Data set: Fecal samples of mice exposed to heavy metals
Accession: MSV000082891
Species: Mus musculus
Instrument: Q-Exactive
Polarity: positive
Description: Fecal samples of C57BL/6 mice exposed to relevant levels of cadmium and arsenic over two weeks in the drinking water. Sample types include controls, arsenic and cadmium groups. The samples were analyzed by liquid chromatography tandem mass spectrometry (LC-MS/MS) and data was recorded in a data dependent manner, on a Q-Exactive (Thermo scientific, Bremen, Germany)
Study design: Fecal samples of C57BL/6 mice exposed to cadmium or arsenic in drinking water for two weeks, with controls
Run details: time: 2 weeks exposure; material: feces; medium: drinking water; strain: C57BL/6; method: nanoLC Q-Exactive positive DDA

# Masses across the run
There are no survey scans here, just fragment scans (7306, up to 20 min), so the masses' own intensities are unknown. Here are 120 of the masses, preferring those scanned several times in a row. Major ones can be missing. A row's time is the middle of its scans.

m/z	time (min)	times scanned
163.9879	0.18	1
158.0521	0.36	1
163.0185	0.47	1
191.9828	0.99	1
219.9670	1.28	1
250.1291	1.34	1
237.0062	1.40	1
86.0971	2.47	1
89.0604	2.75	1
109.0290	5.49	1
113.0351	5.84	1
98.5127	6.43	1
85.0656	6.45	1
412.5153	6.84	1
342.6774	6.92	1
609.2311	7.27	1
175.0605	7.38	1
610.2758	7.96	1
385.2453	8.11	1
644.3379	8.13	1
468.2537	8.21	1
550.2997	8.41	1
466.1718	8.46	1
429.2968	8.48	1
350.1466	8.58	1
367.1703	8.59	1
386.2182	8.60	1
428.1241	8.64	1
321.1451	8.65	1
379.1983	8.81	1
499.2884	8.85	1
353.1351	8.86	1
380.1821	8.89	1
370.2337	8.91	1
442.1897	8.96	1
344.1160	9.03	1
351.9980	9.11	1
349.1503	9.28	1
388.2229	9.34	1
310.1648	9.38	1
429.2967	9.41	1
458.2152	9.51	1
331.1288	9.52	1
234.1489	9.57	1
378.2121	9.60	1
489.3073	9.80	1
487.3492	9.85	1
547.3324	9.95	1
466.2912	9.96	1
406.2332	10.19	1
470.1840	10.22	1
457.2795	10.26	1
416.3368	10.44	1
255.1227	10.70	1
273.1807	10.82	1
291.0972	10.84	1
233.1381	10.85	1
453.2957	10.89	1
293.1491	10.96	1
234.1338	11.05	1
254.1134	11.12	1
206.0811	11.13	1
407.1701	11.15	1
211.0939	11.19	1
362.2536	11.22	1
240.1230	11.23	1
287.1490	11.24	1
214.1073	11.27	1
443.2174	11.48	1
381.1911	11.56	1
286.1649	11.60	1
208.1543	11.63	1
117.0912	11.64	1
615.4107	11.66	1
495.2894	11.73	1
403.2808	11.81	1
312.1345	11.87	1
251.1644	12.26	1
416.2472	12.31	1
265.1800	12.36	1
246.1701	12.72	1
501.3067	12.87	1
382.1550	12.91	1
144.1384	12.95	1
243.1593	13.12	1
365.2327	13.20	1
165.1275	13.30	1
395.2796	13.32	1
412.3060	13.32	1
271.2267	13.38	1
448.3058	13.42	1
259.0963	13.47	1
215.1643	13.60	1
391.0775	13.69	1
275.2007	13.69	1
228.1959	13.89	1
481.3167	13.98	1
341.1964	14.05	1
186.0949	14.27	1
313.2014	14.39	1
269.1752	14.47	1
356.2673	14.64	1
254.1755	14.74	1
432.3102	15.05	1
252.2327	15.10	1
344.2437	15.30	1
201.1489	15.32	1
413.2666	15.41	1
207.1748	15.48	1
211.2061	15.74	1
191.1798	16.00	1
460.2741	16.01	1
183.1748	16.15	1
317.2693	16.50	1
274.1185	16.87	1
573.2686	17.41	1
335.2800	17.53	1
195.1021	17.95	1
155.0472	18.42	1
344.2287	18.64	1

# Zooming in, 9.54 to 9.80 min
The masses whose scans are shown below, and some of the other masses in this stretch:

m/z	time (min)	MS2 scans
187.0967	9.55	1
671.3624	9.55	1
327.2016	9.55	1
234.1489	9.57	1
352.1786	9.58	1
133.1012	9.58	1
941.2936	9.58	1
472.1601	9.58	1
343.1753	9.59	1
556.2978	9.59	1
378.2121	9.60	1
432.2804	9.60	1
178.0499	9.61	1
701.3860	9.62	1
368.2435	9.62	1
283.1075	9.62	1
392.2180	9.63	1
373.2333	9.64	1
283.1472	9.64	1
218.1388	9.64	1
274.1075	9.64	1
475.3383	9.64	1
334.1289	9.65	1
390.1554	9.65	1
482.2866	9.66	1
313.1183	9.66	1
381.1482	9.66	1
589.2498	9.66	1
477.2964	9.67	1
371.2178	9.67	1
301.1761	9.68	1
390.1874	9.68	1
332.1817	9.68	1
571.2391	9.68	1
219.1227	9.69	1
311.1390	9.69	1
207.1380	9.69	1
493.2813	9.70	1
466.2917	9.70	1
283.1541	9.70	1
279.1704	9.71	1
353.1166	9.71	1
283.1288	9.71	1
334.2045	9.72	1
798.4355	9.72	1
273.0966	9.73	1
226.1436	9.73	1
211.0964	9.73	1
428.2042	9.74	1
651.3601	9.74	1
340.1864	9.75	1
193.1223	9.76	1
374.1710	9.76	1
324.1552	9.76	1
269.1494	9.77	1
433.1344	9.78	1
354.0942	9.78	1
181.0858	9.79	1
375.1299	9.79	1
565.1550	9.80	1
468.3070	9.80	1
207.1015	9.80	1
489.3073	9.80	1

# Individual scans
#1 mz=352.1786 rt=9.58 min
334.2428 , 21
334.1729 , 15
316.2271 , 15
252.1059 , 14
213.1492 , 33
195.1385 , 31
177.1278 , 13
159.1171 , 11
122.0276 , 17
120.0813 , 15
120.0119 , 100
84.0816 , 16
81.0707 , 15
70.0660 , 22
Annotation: Likely formula C15H29NO6S ([M+H]+, ion C15H30NO6S+). (p = 0.77).
Peak assignments: 252.1059: C13H18NO2S+ | 213.1492: C12H21O3+ (loss of C3H9NO3S) | 195.1385: C12H19O2+ | 177.1278: C12H17O+ | 159.1171: C12H15+ | 122.0276: C3H8NO2S+ | 120.0813: C8H10N+ | 120.0119: C3H6NO2S+ | 84.0816: C5H10N+ | 81.0707: C6H9+ | 70.0660: C4H8N+

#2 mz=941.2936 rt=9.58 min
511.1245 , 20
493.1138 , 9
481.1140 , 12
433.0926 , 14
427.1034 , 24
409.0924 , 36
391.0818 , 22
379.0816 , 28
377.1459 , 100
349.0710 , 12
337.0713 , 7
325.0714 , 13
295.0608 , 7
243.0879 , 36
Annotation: Tentative composition C42H53O24+. (p = 0.57).
Peak assignments: 511.1245: C26H23O11+ | 493.1138: C26H21O10+ | 481.1140: C25H21O10+ | 433.0926: C24H17O8+ | 427.1034: C22H19O9+ | 409.0924: C22H17O8+ | 391.0818: C22H15O7+ | 379.0816: C21H15O7+ | 377.1459: C16H25O10+ | 349.0710: C20H13O6+ | 337.0713: C19H13O6+ | 325.0714: C18H13O6+ | 295.0608: C17H11O5+ | 243.0879: C11H15O6+

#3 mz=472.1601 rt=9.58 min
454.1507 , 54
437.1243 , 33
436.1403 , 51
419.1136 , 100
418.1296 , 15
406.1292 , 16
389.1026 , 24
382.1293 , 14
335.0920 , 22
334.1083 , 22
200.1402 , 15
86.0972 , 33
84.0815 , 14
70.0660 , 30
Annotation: Tentative composition C24H26NO9+. (p = 0.83).
Peak assignments: 454.1507: C24H24NO8+ (loss of H2O) | 437.1243: C24H21O8+ (loss of H2O + NH3) | 436.1403: C24H22NO7+ (loss of 2 H2O) | 419.1136: C24H19O7+ (loss of 2 H2O + NH3) | 418.1296: C24H20NO6+ (loss of 3 H2O) | 406.1292: C23H20NO6+ | 389.1026: C23H17O6+ | 382.1293: C21H20NO6+ (loss of C3H6O3) | 335.0920: C20H15O5+ (loss of C4H11NO4) | 334.1083: C20H16NO4+ (loss of C4H10O5) | 86.0972: C5H12N+ | 84.0815: C5H10N+ | 70.0660: C4H8N+

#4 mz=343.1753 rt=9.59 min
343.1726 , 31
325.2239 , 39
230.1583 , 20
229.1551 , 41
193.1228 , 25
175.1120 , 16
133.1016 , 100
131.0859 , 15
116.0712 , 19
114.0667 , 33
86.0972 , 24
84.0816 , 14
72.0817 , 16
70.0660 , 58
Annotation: Low-mass fragments fit 133.1016 C10H13+, 131.0859 C10H11+, 116.0712 C5H10NO2+, 86.0972 C5H12N+, 84.0816 C5H10N+, 72.0817 C4H10N+, 70.0660 C4H8N+. Possible markers: 86.0972 (leucine or isoleucine immonium), 70.0660 (proline immonium).

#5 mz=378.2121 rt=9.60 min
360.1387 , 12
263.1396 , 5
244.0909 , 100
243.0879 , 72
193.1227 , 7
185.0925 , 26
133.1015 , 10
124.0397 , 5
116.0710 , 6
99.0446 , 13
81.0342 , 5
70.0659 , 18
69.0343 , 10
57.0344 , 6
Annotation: Low-mass fragments fit 133.1015 C10H13+, 116.0710 C5H10NO2+, 99.0446 C5H7O2+, 70.0659 C4H8N+, 69.0343 C4H5O+, 57.0344 C3H5O+. Possible markers: 70.0659 (proline immonium).

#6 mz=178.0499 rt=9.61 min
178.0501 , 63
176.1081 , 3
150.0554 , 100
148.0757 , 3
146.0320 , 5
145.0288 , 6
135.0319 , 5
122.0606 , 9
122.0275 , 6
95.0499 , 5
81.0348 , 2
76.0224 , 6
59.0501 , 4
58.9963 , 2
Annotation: Likely formula C9H7NO3 ([M+H]+, ion C9H8NO3+). (p = 0.80).
Peak assignments: 178.0501: precursor | 150.0554: C8H8NO2+ (loss of CO) | 122.0606: C7H8NO+ (loss of C2O2) | 95.0499: C6H7O+ (loss of C3HNO2)
Candidates for C9H7NO3 [M+H]+, with the chance of each: 5-Methoxyisatin, COc1ccc2c(c1)C(=O)C(=O)N2: 18% | not listed: 82%

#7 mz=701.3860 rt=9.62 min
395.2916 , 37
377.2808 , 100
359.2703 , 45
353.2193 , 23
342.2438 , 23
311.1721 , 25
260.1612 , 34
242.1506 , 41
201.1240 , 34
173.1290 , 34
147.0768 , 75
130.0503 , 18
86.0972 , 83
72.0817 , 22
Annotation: Mass differences fit C12H20O10 to 377.2808. Low-mass fragments fit 147.0768 C5H11N2O3+, 130.0503 C5H8NO3+, 86.0972 C5H12N+, 72.0817 C4H10N+. Possible markers: 86.0972 (leucine or isoleucine immonium).

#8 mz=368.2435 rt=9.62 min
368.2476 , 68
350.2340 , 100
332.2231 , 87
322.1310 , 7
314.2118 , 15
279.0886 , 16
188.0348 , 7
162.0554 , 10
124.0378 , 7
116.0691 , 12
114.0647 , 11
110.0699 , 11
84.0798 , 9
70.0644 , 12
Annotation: Candidate ion formulas, none certain: C20H34NO5+ 0.93. If right, neutral C20H33NO5, [M+H]+. If C20H34NO5+: fragment formulas: 350.2340 C20H32NO4+, 332.2231 C20H30NO3+, 314.2118 C20H28NO2+, 162.0554 C9H8NO2+. Mass differences fit H2O to 350.2340, 2 H2O to 332.2231, 3 H2O to 314.2118.

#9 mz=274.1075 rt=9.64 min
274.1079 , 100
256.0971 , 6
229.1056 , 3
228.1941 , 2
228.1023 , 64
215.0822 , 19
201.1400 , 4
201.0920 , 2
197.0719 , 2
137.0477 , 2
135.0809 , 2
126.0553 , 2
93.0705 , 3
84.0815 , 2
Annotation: Tentative composition C15H16NO4+. This scan alone may not settle the call. (p = 0.81).
Peak assignments: 274.1079: precursor | 256.0971: C15H14NO3+ (loss of H2O) | 228.1023: C14H14NO2+ (loss of CH2O2) | 93.0705: C7H9+ (loss of C8H7NO4)

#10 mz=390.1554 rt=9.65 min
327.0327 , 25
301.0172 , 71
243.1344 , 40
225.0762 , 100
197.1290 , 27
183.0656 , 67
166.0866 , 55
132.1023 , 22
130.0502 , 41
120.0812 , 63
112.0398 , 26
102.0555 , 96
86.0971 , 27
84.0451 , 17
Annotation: Likely formula C20H23NO7 ([M+H]+, ion C20H24NO7+). (p = 0.72). Likely class: Carboxylic acids and derivatives.
Peak assignments: 225.0762: C11H13O5+ (loss of C9H11NO2) | 183.0656: C9H11O4+ | 166.0866: C9H12NO2+ | 132.1023: C6H14NO2+ | 130.0502: C5H8NO3+ | 120.0812: C8H10N+ | 112.0398: C5H6NO2+ | 102.0555: C4H8NO2+ | 86.0971: C5H12N+ | 84.0451: C4H6NO+

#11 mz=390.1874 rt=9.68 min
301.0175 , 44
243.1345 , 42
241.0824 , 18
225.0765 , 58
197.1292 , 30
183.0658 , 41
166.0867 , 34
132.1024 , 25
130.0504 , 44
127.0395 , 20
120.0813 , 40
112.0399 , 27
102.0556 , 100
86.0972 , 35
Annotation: Tentative composition C16H28N3O8+. (p = 0.59).
Peak assignments: 243.1345: C11H19N2O4+ (loss of C5H9NO4) | 241.0824: C10H13N2O5+ (loss of C6H15NO3) | 225.0765: C11H13O5+ (loss of C5H15N3O3) | 197.1292: C10H17N2O2+ (loss of C6H11NO6) | 183.0658: C9H11O4+ | 166.0867: C9H12NO2+ | 132.1024: C6H14NO2+ | 130.0504: C5H8NO3+ | 127.0395: C6H7O3+ | 120.0813: C8H10N+ | 112.0399: C5H6NO2+ | 102.0556: C4H8NO2+ | 86.0972: C5H12N+
Candidates for C16H27N3O8 [M+H]+, with the chance of each: Glu-Glu-Ile, CCC(C)C(NC(=O)C(CCC(=O)O)NC(=O)C(N)CCC(=O)O)C(=O)O: 19% | Glu-Glu-Leu, CC(C)CC(NC(=O)C(CCC(=O)O)NC(=O)C(N)CCC(=O)O)C(=O)O: 14% | not listed: 67%

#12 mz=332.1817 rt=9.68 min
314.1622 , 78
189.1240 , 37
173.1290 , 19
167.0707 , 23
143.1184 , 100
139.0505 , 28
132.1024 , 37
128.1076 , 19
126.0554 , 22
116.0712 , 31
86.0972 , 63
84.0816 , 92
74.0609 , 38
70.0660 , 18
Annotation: Low-mass fragments fit 139.0505 C6H7N2O2+, 116.0712 C5H10NO2+, 86.0972 C5H12N+, 84.0816 C5H10N+, 74.0609 C3H8NO+, 70.0660 C4H8N+. Possible markers: 86.0972 (leucine or isoleucine immonium), 84.0816 (lysine or pipecolate immonium), 70.0660 (proline immonium).

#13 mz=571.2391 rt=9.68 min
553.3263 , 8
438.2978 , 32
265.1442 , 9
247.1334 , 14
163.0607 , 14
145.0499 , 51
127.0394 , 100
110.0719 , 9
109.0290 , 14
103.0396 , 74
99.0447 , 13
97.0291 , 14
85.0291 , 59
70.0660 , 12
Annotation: Mass differences fit C12H20O10 to 247.1334. Low-mass fragments fit 109.0290 C6H5O2+, 103.0396 C4H7O3+, 99.0447 C5H7O2+, 97.0291 C5H5O2+, 85.0291 C4H5O2+, 70.0660 C4H8N+.

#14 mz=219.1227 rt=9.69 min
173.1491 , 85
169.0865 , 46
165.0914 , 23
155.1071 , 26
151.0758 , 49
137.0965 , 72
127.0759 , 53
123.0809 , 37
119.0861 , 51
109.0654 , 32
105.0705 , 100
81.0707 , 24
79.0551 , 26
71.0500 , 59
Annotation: Likely formula C10H18O5 ([M+H]+, ion C10H19O5+). (p = 0.98).
Peak assignments: 169.0865: C9H13O3+ | 165.0914: C10H13O2+ (loss of 3 H2O) | 155.1071: C9H15O2+ (loss of CH2O2 + H2O) | 151.0758: C9H11O2+ | 137.0965: C9H13O+ | 127.0759: C7H11O2+ (loss of C3H8O3) | 123.0809: C8H11O+ | 119.0861: C9H11+ | 109.0654: C7H9O+ | 105.0705: C8H9+ | 81.0707: C6H9+ (loss of C4H10O5) | 79.0551: C6H7+ | 71.0500: C4H7O+ (loss of C6H12O4)

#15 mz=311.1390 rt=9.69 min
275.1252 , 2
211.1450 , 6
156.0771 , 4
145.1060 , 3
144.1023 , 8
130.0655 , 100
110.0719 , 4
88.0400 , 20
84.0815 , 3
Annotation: Low-mass fragments fit 130.0655 C9H8N+, 88.0400 C3H6NO2+. Possible markers: 130.0655 (indole methylene).

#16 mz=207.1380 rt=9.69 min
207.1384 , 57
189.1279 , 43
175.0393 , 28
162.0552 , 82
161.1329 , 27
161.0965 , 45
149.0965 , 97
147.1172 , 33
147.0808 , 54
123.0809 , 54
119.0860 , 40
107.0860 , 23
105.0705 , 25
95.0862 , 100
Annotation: Composition C13H19O2+; not identified further. (p = 1.00).
Peak assignments: 207.1384: precursor | 189.1279: C13H17O+ (loss of H2O) | 161.1329: C12H17+ (loss of CH2O2) | 161.0965: C11H13O+ (loss of C2H6O) | 149.0965: C10H13O+ (loss of C3H6O) | 147.1172: C11H15+ (loss of C2H4O2) | 147.0808: C10H11O+ (loss of C3H8O) | 123.0809: C8H11O+ (loss of C5H8O) | 119.0860: C9H11+ (loss of C4H8O2) | 107.0860: C8H11+ (loss of C5H8O2) | 105.0705: C8H9+ (loss of C5H10O2) | 95.0862: C7H11+ (loss of C6H8O2)

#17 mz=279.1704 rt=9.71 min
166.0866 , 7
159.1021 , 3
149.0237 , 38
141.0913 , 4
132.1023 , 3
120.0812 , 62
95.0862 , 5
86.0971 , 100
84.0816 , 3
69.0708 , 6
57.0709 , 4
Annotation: [M+H]+ of C15H22N2O3. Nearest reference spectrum H-Leu-Phe-OH, CC(C)CC(N)C(=O)NC(Cc1ccccc1)C(=O)O; the fit is partial, so an isomer is as likely.
Peak assignments: 166.0866: C9H12NO2+ (loss of C6H11NO) | 149.0237: C8H5O3+ (loss of C7H18N2) | 132.1023: C6H14NO2+ (loss of C9H9NO) | 120.0812: C8H10N+ (loss of C7H13NO3) | 95.0862: C7H11+ (loss of C8H12N2O3) | 86.0971: C5H12N+ (loss of C10H11NO3) | 84.0816: C5H10N+ (loss of C10H13NO3) | 69.0708: C5H9+

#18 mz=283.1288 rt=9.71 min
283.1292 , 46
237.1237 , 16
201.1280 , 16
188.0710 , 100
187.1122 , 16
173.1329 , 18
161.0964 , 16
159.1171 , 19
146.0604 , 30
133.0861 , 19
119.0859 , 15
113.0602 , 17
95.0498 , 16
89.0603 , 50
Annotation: Tentative composition C13H19N2O5+. This scan alone may not settle the call. (p = 0.87).
Peak assignments: 283.1292: precursor | 237.1237: C12H17N2O3+ (loss of CH2O2) | 188.0710: C11H10NO2+ | 161.0964: C11H13O+ (loss of C2H6N2O4) | 159.1171: C12H15+ (loss of CH4N2O5) | 146.0604: C9H8NO+ (loss of C4H11NO4) | 133.0861: C6H13O3+ (loss of C7H6N2O2) | 119.0859: C9H11+ (loss of C4H8N2O5) | 113.0602: C6H9O2+ (loss of C7H10N2O3) | 95.0498: C6H7O+ (loss of C7H12N2O4) | 89.0603: C4H9O2+ (loss of C9H10N2O3)

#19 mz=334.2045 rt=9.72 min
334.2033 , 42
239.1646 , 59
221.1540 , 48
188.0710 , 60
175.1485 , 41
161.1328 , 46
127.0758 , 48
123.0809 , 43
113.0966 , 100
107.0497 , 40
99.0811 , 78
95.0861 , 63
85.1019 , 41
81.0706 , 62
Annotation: Tentative composition C19H28NO4+. (p = 0.74).
Peak assignments: 334.2033: precursor | 239.1646: C14H23O3+ (loss of C5H5NO) | 221.1540: C14H21O2+ (loss of C5H7NO2) | 188.0710: C11H10NO2+ (loss of C8H18O2) | 175.1485: C13H19+ (loss of C6H9NO4) | 161.1328: C12H17+ (loss of C7H11NO4) | 127.0758: C7H11O2+ | 123.0809: C8H11O+ | 113.0966: C7H13O+ | 107.0497: C7H7O+ | 99.0811: C6H11O+ | 95.0861: C7H11+ | 85.1019: C6H13+ | 81.0706: C6H9+

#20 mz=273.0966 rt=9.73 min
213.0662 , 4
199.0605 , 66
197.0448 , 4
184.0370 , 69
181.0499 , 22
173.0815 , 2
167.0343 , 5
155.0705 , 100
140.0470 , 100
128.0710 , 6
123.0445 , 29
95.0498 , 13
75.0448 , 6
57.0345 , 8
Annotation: Likely formula C12H16O7 ([M+H]+, ion C12H17O7+). (p = 0.99). Likely class: Benzene and substituted derivatives.
Peak assignments: 199.0605: C9H11O5+ (loss of C3H6O2) | 184.0370: C8H8O5+• | 181.0499: C9H9O4+ (loss of C3H8O3) | 167.0343: C8H7O4+ (loss of C4H10O3) | 155.0705: C8H11O3+ (loss of C4H6O4) | 140.0470: C7H8O3+• | 123.0445: C7H7O2+ (loss of C5H10O5) | 95.0498: C6H7O+ (loss of C6H10O6) | 75.0448: C3H7O2+ (loss of C9H10O5) | 57.0345: C3H5O+
Candidates for C12H16O7 [M+H]+, with the chance of each: COc1cc(C(=O)O)cc(OC)c1OCC(O)CO (in silico): 13% | 2,3-dihydroxypropyl 4-hydroxy-3,5-dimethoxybenzoate, COc1cc(C(=O)OCC(O)CO)cc(OC)c1O: 10% | COc1cc(C(=O)OC(CO)CO)cc(OC)c1O: 10% | COc1cc(C(=O)O)cc(OC)c1OC(CO)CO (in silico): 3% | not listed: 64%

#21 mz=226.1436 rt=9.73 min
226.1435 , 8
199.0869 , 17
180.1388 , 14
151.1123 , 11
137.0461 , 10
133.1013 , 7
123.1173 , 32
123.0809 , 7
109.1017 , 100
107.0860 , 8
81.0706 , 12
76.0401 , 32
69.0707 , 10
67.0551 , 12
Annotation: Composition C12H20NO3+; not identified further. (p = 1.00). Likely class: Carboxylic acids and derivatives.
Peak assignments: 226.1435: precursor | 180.1388: C11H18NO+ (loss of CH2O2) | 151.1123: C10H15O+ (loss of C2H5NO2) | 133.1013: C10H13+ (loss of C2H7NO3) | 123.1173: C9H15+ (loss of C3H5NO3) | 123.0809: C8H11O+ (loss of C4H9NO2) | 109.1017: C8H13+ (loss of C4H7NO3) | 107.0860: C8H11+ (loss of C4H9NO3) | 81.0706: C6H9+ (loss of C6H11NO3) | 76.0401: C2H6NO2+ (loss of C10H14O) | 69.0707: C5H9+ (loss of C7H11NO3) | 67.0551: C5H7+ (loss of C7H13NO3)

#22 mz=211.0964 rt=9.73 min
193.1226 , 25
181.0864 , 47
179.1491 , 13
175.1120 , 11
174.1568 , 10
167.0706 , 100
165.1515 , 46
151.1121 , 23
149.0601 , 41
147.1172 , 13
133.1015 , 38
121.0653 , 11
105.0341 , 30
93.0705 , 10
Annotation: Likely formula C11H14O4 ([M+H]+, ion C11H15O4+). (p = 0.85).
Peak assignments: 181.0864: C10H13O3+ (loss of CH2O) | 167.0706: C9H11O3+ (loss of C2H4O) | 149.0601: C9H9O2+ (loss of C2H6O2) | 133.1015: C10H13+ (loss of CH2O4) | 121.0653: C8H9O+ (loss of C3H6O3) | 105.0341: C7H5O+ (loss of C4H10O3) | 93.0705: C7H9+ (loss of C4H6O4)
Candidates for C11H14O4 [M+H]+, with the chance of each: Sinapyl alcohol, COc1cc(C=CCO)cc(OC)c1O: 17% | not listed: 83%

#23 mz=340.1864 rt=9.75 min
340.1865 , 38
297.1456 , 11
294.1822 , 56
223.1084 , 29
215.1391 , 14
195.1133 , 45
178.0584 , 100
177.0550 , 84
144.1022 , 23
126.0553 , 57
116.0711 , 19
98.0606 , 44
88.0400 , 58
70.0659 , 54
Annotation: Likely formula C16H25N3O5 ([M+H]+, ion C16H26N3O5+). (p = 0.84).
Peak assignments: 340.1865: precursor | 297.1456: C14H21N2O5+ (loss of C2H5N) | 294.1822: C15H24N3O3+ (loss of CH2O2) | 223.1084: C11H15N2O3+ (loss of C5H11NO2) | 215.1391: C10H19N2O3+ (loss of C6H7NO2) | 195.1133: C10H15N2O2+ (loss of C6H11NO3) | 177.0550: C10H9O3+ (loss of C6H17N3O2) | 144.1022: C7H14NO2+ (loss of C9H12N2O3) | 126.0553: C6H8NO2+ | 116.0711: C5H10NO2+ | 98.0606: C5H8NO+ | 88.0400: C3H6NO2+ | 70.0659: C4H8N+
Candidates for C16H25N3O5 [M+H]+, with the chance of each: CC(C)C(NC(=O)C1CCCN1C(=O)C1CCCN1C=O)C(=O)O (in silico): 13% | CC(C)C(NC(=O)C1CCCN1C=O)C(=O)N1CCCC1C(=O)O (in silico): 5% | not listed: 82%

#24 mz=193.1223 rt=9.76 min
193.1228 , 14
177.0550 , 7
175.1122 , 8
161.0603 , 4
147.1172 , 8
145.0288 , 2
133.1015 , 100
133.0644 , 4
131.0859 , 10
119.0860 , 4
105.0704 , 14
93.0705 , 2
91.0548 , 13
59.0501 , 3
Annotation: Composition C12H17O2+; not identified further. (p = 1.00).
Peak assignments: 193.1228: precursor | 175.1122: C12H15O+ (loss of H2O) | 147.1172: C11H15+ (loss of CH2O2) | 133.1015: C10H13+ (loss of C2H4O2) | 133.0644: C9H9O+ (loss of C3H8O) | 131.0859: C10H11+ (loss of C2H6O2) | 119.0860: C9H11+ (loss of C3H6O2) | 105.0704: C8H9+ (loss of C4H8O2) | 91.0548: C7H7+ (loss of C5H10O2)
Candidates for C12H16O2 [M+H]+, with the chance of each: CC(=O)OC1CC2CC1C1CC=CC21: 10% | C=C(C)C1C=CC2(C)OC(=O)CC2C1: 6% | not listed: 84%

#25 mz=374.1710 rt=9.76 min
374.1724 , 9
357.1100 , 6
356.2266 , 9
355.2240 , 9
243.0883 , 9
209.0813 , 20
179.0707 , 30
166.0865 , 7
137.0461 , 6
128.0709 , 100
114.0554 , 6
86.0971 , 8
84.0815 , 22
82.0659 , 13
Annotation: Likely formula C19H23N3O5 ([M+H]+, ion C19H24N3O5+). (p = 0.92). Likely class: Carboxylic acids and derivatives.
Peak assignments: 374.1724: precursor | 209.0813: C11H13O4+ (loss of C8H11N3O) | 179.0707: C10H11O3+ (loss of C9H13N3O2) | 166.0865: C9H12NO2+ | 128.0709: C6H10NO2+ | 114.0554: C5H8NO2+ | 86.0971: C5H12N+ | 84.0815: C5H10N+ | 82.0659: C5H8N+

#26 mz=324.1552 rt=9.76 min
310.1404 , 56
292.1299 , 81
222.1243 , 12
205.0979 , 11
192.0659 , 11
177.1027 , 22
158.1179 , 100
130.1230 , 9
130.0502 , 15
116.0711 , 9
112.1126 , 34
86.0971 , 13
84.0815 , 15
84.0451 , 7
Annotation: Candidate ion formulas, none certain: C15H22N3O5+ 0.31. Mass differences fit CH4O to 292.1299. Low-mass fragments fit 130.0502 C5H8NO3+, 116.0711 C5H10NO2+, 112.1126 C7H14N+, 86.0971 C5H12N+, 84.0815 C5H10N+, 84.0451 C4H6NO+.

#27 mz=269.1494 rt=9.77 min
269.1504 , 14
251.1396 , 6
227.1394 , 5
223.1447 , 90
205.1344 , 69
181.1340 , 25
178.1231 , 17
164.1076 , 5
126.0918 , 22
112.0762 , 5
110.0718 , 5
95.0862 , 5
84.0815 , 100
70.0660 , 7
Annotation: Likely formula C13H20N2O4 ([M+H]+, ion C13H21N2O4+). (p = 0.90). Likely class: Carboxylic acids and derivatives.
Peak assignments: 269.1504: precursor | 251.1396: C13H19N2O3+ (loss of H2O) | 227.1394: C11H19N2O3+ (loss of C2H2O) | 223.1447: C12H19N2O2+ (loss of CH2O2) | 205.1344: C12H17N2O+ (loss of CH2O2 + H2O) | 181.1340: C10H17N2O+ (loss of C3H4O3) | 178.1231: C11H16NO+ (loss of C2H5NO3) | 164.1076: C10H14NO+ (loss of C3H7NO3) | 126.0918: C7H12NO+ (loss of C6H9NO3) | 112.0762: C6H10NO+ (loss of C7H11NO3) | 95.0862: C7H11+ (loss of C6H10N2O4) | 84.0815: C5H10N+ (loss of C8H11NO4) | 70.0660: C4H8N+ (loss of C9H13NO4)

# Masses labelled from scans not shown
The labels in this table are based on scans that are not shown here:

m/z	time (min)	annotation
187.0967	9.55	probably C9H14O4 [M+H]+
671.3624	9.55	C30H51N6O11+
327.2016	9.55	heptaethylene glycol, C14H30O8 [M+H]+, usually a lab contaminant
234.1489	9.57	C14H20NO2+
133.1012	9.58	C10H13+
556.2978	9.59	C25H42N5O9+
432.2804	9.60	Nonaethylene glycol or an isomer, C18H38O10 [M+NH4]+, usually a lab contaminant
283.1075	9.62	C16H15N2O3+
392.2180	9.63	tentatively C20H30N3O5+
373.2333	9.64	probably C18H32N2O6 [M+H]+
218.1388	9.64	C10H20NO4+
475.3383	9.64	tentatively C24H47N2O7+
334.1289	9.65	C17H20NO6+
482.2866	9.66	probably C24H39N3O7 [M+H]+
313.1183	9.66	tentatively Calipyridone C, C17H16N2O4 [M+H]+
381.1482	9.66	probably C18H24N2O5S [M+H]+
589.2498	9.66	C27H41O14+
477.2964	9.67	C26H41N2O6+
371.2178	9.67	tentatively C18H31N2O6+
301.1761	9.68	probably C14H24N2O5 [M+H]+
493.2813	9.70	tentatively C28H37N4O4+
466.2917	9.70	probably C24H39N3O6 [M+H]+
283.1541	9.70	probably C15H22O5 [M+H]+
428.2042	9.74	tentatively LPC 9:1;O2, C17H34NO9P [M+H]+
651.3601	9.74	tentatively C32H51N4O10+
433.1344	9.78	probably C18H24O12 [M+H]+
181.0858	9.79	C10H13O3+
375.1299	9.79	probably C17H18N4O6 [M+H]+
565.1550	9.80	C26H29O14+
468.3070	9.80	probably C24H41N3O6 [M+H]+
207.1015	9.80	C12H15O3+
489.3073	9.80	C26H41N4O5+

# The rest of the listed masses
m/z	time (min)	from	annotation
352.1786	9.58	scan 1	probably C15H29NO6S [M+H]+
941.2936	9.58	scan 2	tentatively C42H53O24+
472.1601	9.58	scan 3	tentatively C24H26NO9+
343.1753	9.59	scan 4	unlabelled
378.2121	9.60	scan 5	unlabelled
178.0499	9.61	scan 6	probably C9H7NO3 [M+H]+
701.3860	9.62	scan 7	unlabelled
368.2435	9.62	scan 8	unlabelled
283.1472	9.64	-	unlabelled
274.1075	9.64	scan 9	tentatively C15H16NO4+
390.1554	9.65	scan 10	probably C20H23NO7 [M+H]+
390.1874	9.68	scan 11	tentatively C16H28N3O8+
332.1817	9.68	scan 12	unlabelled
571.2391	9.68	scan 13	unlabelled
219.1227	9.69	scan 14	probably C10H18O5 [M+H]+
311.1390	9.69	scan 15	unlabelled
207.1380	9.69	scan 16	C13H19O2+
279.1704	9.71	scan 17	tentatively H-Leu-Phe-OH or an isomer, C15H22N2O3 [M+H]+
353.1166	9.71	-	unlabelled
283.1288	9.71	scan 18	tentatively C13H19N2O5+
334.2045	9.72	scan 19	tentatively C19H28NO4+
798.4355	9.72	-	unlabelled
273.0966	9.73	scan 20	probably C12H16O7 [M+H]+
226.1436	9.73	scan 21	C12H20NO3+
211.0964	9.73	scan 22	probably C11H14O4 [M+H]+
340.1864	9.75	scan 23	probably C16H25N3O5 [M+H]+
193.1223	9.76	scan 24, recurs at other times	C12H17O2+ (perhaps background, or a peak's tail)
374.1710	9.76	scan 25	probably C19H23N3O5 [M+H]+
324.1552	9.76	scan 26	unlabelled
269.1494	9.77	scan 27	probably C13H20N2O4 [M+H]+
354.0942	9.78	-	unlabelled